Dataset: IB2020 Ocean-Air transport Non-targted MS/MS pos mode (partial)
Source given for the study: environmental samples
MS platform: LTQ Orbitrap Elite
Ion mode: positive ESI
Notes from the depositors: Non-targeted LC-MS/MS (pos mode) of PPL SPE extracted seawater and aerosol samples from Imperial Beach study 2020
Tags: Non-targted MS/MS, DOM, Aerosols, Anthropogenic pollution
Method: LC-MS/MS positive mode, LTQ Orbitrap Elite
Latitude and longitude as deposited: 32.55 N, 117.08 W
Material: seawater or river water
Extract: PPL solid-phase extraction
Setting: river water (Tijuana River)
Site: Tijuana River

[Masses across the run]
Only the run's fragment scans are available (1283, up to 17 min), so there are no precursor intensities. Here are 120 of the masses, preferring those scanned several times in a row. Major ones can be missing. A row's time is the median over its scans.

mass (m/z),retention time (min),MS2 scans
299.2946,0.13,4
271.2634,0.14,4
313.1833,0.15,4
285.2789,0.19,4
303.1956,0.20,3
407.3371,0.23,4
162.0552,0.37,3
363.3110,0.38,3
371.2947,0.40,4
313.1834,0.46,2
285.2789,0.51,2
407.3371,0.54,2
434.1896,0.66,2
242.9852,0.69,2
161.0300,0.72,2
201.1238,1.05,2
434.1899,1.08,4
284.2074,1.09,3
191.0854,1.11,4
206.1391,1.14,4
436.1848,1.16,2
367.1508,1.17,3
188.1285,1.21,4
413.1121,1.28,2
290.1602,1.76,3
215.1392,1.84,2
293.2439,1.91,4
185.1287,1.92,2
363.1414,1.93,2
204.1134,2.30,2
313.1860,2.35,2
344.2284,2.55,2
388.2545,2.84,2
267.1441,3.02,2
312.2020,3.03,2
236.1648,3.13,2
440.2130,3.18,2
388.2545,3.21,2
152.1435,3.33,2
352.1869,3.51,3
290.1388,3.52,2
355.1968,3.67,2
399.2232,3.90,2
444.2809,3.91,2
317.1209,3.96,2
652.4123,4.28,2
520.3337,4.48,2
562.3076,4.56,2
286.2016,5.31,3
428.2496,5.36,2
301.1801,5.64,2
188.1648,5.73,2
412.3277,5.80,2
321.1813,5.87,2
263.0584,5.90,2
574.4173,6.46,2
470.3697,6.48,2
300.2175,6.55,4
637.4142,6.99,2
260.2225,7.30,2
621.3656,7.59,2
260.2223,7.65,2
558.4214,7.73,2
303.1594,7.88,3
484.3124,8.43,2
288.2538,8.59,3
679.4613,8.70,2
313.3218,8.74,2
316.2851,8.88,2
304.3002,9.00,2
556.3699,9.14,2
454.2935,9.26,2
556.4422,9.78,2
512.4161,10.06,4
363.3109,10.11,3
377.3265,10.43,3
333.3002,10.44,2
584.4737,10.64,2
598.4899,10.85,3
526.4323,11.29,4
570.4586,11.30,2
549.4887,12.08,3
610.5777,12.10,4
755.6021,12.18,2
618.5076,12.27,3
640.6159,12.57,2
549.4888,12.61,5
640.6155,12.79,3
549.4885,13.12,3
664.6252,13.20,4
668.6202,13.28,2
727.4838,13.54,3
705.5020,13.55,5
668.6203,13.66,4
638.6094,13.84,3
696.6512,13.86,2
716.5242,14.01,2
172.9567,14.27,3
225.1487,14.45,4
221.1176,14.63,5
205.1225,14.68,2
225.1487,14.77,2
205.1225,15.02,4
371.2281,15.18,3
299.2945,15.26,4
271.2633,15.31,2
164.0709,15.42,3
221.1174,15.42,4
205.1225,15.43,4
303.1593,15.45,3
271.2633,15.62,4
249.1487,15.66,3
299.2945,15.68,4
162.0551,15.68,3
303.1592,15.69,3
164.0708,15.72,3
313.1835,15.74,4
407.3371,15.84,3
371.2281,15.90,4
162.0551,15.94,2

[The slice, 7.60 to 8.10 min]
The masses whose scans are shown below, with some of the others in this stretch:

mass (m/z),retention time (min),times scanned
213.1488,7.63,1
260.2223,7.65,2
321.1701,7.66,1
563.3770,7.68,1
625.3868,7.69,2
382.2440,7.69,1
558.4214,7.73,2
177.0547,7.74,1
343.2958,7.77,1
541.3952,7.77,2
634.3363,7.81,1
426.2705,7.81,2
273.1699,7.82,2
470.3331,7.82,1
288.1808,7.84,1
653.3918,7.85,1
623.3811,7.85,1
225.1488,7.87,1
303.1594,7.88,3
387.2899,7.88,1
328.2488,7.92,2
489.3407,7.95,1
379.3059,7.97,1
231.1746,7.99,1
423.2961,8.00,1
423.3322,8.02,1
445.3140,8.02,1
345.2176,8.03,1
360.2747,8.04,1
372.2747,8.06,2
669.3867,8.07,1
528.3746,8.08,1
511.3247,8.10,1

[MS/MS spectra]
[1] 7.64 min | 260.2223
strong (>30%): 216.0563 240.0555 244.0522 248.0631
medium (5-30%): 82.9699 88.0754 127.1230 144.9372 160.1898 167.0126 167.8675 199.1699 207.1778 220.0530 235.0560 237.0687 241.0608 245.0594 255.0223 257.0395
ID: Ion formula C14H30NO3+; adduct and structure open. This scan alone may not settle the call.

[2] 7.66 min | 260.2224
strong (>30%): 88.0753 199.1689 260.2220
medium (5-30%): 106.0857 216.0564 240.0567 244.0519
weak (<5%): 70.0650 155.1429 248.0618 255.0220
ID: Likely formula C14H29NO3 ([M+H]+, ion C14H30NO3+). Likely class: Fatty Acyls.
Assigned peaks:
- 88.0753 C4H10NO+
- 106.0857 C4H12NO2+
- 199.1689 C12H23O2+ (C2H7NO lost)
- 260.2220 C14H30NO3+ (precursor)

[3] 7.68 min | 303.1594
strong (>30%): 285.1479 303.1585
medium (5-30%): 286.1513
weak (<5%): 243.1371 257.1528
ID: Likely formula C18H22O4 ([M+H]+, ion C18H23O4+).
Assigned peaks:
- 257.1528 C17H21O2+ (CH2O2 lost)
- 285.1479 C18H21O3+ (H2O lost)
- 303.1585 C18H23O4+ (precursor)

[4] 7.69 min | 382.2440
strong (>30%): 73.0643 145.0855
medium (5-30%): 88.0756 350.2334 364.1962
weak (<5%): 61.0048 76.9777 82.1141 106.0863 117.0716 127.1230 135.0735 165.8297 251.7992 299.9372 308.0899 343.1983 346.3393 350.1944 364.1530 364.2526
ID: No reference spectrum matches. Candidate ion formulas, none certain: C17H36NO8+, score 0.55. Under C17H36NO8+: fragments: 145.0855 C7H13O3+, 73.0643 C4H9O+.

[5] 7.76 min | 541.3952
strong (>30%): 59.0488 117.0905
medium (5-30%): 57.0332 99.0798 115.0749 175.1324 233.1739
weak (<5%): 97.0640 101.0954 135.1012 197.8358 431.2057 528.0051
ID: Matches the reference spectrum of PPG (9). Formula C27H56O10, ion [M+H]+, structure CC(O)COC(C)COC(C)COC(C)COC(C)COC(C)COC(C)COC(C)COC(C)CO. Class: Organic oxygen compounds / Organooxygen compounds.
Assigned peaks:
- 57.0332 C3H5O+
- 59.0488 C3H7O+
- 99.0798 C6H11O+
- 101.0954 C6H13O+
- 115.0749 C6H11O2+
- 117.0905 C6H13O2+
- 175.1324 C9H19O3+
- 233.1739 C12H25O4+

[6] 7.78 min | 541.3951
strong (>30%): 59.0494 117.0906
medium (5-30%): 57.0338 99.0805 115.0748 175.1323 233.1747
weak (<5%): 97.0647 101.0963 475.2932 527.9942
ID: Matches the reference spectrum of PPG (9). Formula C27H56O10, ion [M+H]+, structure CC(O)COC(C)COC(C)COC(C)COC(C)COC(C)COC(C)COC(C)COC(C)CO. Belongs to Organooxygen compounds.
Assigned peaks:
- 57.0338 C3H5O+
- 59.0494 C3H7O+
- 99.0805 C6H11O+
- 101.0963 C6H13O+
- 115.0748 C6H11O2+
- 117.0906 C6H13O2+
- 175.1323 C9H19O3+
- 233.1747 C12H25O4+

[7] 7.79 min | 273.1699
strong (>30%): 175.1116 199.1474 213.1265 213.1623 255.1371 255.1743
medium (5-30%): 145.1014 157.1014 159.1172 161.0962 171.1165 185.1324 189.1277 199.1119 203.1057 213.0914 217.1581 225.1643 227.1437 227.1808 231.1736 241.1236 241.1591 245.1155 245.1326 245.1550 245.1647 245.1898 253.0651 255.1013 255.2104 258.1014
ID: Ion formula C14H25O5+; adduct and structure open. Another ion of the same compound would help confirm this.

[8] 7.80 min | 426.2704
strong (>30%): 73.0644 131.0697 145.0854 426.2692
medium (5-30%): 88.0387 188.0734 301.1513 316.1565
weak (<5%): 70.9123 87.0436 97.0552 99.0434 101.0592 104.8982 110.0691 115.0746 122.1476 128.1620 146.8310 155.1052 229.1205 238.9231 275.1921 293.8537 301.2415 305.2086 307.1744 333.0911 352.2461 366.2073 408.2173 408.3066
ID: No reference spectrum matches. Candidate ion formulas, none certain: C19H40NO9+, score 0.56. Under C19H40NO9+: fragment formulas: 307.1744 C14H27O7+, 155.1052 C9H15O2+, 145.0854 C7H13O3+, 131.0697 C6H11O3+, 115.0746 C6H11O2+, 101.0592 C5H9O2+, 99.0434 C5H7O2+, 73.0644 C4H9O+.

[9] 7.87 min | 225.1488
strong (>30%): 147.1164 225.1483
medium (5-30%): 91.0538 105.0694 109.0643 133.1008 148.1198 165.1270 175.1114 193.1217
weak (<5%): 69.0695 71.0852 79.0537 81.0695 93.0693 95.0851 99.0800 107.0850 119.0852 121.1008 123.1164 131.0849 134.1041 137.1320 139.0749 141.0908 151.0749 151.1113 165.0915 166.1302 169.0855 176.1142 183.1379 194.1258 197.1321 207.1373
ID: Likely formula C13H20O3 ([M+H]+, ion C13H21O3+).
Chance of each structure for C13H20O3 [M+H]+:
- Methyl jasmonate, CCC=CCC1C(=O)CCC1CC(=O)OC, p=0.21
- not listed, p=0.79
Assigned peaks:
- 81.0695 C6H9+
- 91.0538 C7H7+
- 93.0693 C7H9+
- 99.0800 C6H11O+
- 105.0694 C8H9+
- 107.0850 C8H11+
- 109.0643 C7H9O+
- 119.0852 C9H11+
- 121.1008 C9H13+
- 123.1164 C9H15+
- 133.1008 C10H13+ (C3H8O3 lost)
- 137.1320 C10H17+ (C3H4O3 lost)
- 141.0908 C8H13O2+ (C5H8O lost)
- 147.1164 C11H15+ (C2H6O3 lost)
- 151.0749 C9H11O2+ (C4H10O lost)
- 151.1113 C10H15O+ (C3H6O2 lost)
- 165.1270 C11H17O+ (C2H4O2 lost)
- 175.1114 C12H15O+
- 193.1217 C12H17O2+ (CH4O lost)
- 207.1373 C13H19O2+ (H2O lost)
- 225.1483 C13H21O3+ (precursor)

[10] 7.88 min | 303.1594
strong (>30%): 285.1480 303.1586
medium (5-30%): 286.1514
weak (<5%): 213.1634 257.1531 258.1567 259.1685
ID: Likely formula C18H22O4 ([M+H]+, ion C18H23O4+).
Chance of each structure for C18H22O4 [M+H]+:
- CC1(C)CCCC2(C)c3cc(O)c(C(=O)O)cc3C(=O)CC12 (in silico), p=0.05
- Compound3 from S.guyanensis, CC1(C)C(=O)CCC2(C)c3cc(O)c(C(=O)O)cc3CCC12, p=0.05
- CC1=C2C=C3CCC4C(C)(C)OC(=O)C4(C)C3CC2OC1=O, p=0.04
- CC1=CC2c3c(cc(C)c(C(=O)O)c3O)OC(C)(C)C2CC1, p=0.03
- not listed, p=0.83
Assigned peaks:
- 257.1531 C17H21O2+ (CH2O2 lost)
- 285.1480 C18H21O3+ (H2O lost)
- 303.1586 C18H23O4+ (precursor)

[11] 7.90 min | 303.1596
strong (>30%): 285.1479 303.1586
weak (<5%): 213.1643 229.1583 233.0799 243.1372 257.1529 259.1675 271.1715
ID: Likely formula C18H22O4 ([M+H]+, ion C18H23O4+).
Chance of each structure for C18H22O4 [M+H]+:
- CC1(C)CCCC2(C)c3cc(O)c(C(=O)O)cc3C(=O)CC12 (in silico), p=0.05
- Compound3 from S.guyanensis, CC1(C)C(=O)CCC2(C)c3cc(O)c(C(=O)O)cc3CCC12, p=0.05
- CC1=C2C=C3CCC4C(C)(C)OC(=O)C4(C)C3CC2OC1=O, p=0.04
- CC1=CC2c3c(cc(C)c(C(=O)O)c3O)OC(C)(C)C2CC1, p=0.03
- not listed, p=0.83
Assigned peaks:
- 257.1529 C17H21O2+ (CH2O2 lost)
- 285.1479 C18H21O3+ (H2O lost)
- 303.1586 C18H23O4+ (precursor)

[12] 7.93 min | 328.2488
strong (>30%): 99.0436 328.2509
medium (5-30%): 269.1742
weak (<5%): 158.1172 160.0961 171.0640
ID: Ion formula C18H34NO4+; adduct and structure open.
Assigned peaks:
- 99.0436 C5H7O2+
- 269.1742 C15H25O4+ (C3H9N lost)

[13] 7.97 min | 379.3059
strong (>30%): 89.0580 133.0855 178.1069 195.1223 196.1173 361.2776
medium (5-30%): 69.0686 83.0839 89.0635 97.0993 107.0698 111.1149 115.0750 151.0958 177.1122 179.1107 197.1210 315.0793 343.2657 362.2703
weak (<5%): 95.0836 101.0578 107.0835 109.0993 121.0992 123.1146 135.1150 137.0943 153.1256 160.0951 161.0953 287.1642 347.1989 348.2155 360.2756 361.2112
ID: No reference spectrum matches. No confident formula. Low-mass fragments fit 151.0958 C6H15O4+, 133.0855 C6H13O3+, 115.0750 C6H11O2+, 107.0698 C4H11O3+. Possible markers: 133.0855 (polyethylene glycol unit).

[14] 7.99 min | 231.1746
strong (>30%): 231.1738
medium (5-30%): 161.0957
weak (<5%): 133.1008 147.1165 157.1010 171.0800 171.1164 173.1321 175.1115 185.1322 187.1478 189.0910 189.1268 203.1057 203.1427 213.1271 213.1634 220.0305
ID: Ion formula C16H23O+; adduct and structure open.
Assigned peaks:
- 133.1008 C10H13+ (C6H10O lost)
- 147.1165 C11H15+ (C5H8O lost)
- 157.1010 C12H13+ (C4H10O lost)
- 161.0957 C11H13O+ (C5H10 lost)
- 171.1164 C13H15+ (C3H8O lost)
- 173.1321 C13H17+ (C3H6O lost)
- 175.1115 C12H15O+ (C4H8 lost)
- 185.1322 C14H17+ (C2H6O lost)
- 189.1268 C13H17O+ (C3H6 lost)
- 203.1427 C14H19O+ (C2H4 lost)
- 213.1634 C16H21+ (H2O lost)
- 231.1738 C16H23O+ (precursor)

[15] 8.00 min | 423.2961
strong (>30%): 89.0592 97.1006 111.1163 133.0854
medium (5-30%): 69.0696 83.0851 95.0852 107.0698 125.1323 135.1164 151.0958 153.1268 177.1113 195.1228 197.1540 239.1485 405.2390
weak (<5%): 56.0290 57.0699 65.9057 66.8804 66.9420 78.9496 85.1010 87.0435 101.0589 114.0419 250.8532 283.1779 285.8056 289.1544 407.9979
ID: Likely formula C21H42O8 ([M+H]+, ion C21H43O8+).
Assigned peaks:
- 69.0696 C5H9+
- 83.0851 C6H11+
- 89.0592 C4H9O2+
- 95.0852 C7H11+
- 97.1006 C7H13+
- 107.0698 C4H11O3+
- 111.1163 C8H15+
- 125.1323 C9H17+
- 133.0854 C6H13O3+
- 135.1164 C10H15+
- 151.0958 C6H15O4+
- 153.1268 C10H17O+
- 177.1113 C8H17O4+
- 195.1228 C8H19O5+
- 239.1485 C10H23O6+

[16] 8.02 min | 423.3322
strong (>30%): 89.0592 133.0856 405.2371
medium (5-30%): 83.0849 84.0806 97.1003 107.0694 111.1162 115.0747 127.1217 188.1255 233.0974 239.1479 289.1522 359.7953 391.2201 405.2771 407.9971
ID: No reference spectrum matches. No confident formula. Low-mass fragments fit 133.0856 C6H13O3+, 115.0747 C6H11O2+, 111.1162 C8H15+, 107.0694 C4H11O3+, 97.1003 C7H13+, 89.0592 C4H9O2+, 84.0806 C5H10N+, 83.0849 C6H11+. Possible markers: 133.0856 (polyethylene glycol unit), 89.0592 (polyethylene glycol unit).

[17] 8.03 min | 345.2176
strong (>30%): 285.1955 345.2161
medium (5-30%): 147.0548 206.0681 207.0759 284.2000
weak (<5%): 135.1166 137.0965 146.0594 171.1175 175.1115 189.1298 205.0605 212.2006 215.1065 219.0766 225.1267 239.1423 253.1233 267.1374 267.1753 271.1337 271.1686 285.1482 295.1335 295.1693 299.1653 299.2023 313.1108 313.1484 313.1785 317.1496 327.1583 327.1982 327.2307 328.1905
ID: Formula only (level 4): C20H28N2O3, [M+H]+.
Assigned peaks:
- 146.0594 C9H8NO+
- 147.0548 C8H7N2O+
- 205.0605 C10H9N2O3+
- 206.0681 C10H10N2O3+•
- 207.0759 C10H11N2O3+
- 284.2000 C19H26NO+ (CH3NO2 lost)
- 285.1482 C18H21O3+ (C2H8N2 lost)
- 285.1955 C18H25N2O+ (C2H4O2 lost)
- 345.2161 C20H29N2O3+ (precursor)

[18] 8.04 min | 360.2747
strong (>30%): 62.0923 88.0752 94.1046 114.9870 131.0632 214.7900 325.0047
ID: Ion formula probably C19H38NO5+.

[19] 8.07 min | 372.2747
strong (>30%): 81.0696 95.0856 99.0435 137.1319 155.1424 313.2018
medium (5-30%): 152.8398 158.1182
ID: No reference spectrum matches. Candidate ion formulas, none certain: C20H38NO5+, score 0.85. Under C20H38NO5+: peaks explained: 155.1424 C10H19O+, 137.1319 C10H17+, 99.0435 C5H7O2+, 95.0856 C7H11+, 81.0696 C6H9+.

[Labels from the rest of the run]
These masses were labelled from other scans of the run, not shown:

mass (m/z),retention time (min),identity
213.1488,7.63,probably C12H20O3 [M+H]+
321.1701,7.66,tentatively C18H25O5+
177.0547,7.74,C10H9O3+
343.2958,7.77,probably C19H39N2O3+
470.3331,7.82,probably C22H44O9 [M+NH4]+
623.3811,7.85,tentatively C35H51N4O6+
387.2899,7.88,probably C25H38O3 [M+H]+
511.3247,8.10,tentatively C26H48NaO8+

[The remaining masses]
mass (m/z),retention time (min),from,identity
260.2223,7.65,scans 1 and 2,probably C14H29NO3 [M+H]+
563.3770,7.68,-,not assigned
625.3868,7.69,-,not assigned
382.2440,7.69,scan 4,not assigned
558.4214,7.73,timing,"probably [M+NH4]+ of the molecule that gives 541.3952 (putatively PPG (9)), usually a lab contaminant"
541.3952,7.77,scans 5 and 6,"putatively PPG (9), C27H56O10 [M+H]+, usually a lab contaminant"
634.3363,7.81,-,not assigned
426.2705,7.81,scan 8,not assigned
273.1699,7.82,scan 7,probably C14H25O5+
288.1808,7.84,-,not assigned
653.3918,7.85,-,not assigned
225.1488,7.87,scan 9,probably C13H20O3 [M+H]+
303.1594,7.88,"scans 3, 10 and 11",probably C18H22O4 [M+H]+
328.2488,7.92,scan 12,C18H34NO4+
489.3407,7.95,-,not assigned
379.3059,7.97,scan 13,not assigned
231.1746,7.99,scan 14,C16H23O+
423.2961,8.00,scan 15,probably C21H42O8 [M+H]+
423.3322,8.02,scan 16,not assigned
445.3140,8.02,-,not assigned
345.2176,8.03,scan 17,probably C20H28N2O3 [M+H]+
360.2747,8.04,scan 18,tentatively C19H38NO5+
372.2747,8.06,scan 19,not assigned
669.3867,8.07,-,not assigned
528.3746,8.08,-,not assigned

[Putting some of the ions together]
- At 7.77 min, 2 masses probably come from one molecule, putatively PPG (9) (C27H56O10), usually a lab contaminant: 541.3952 [M+H]+ and 558.4214 [M+NH4]+.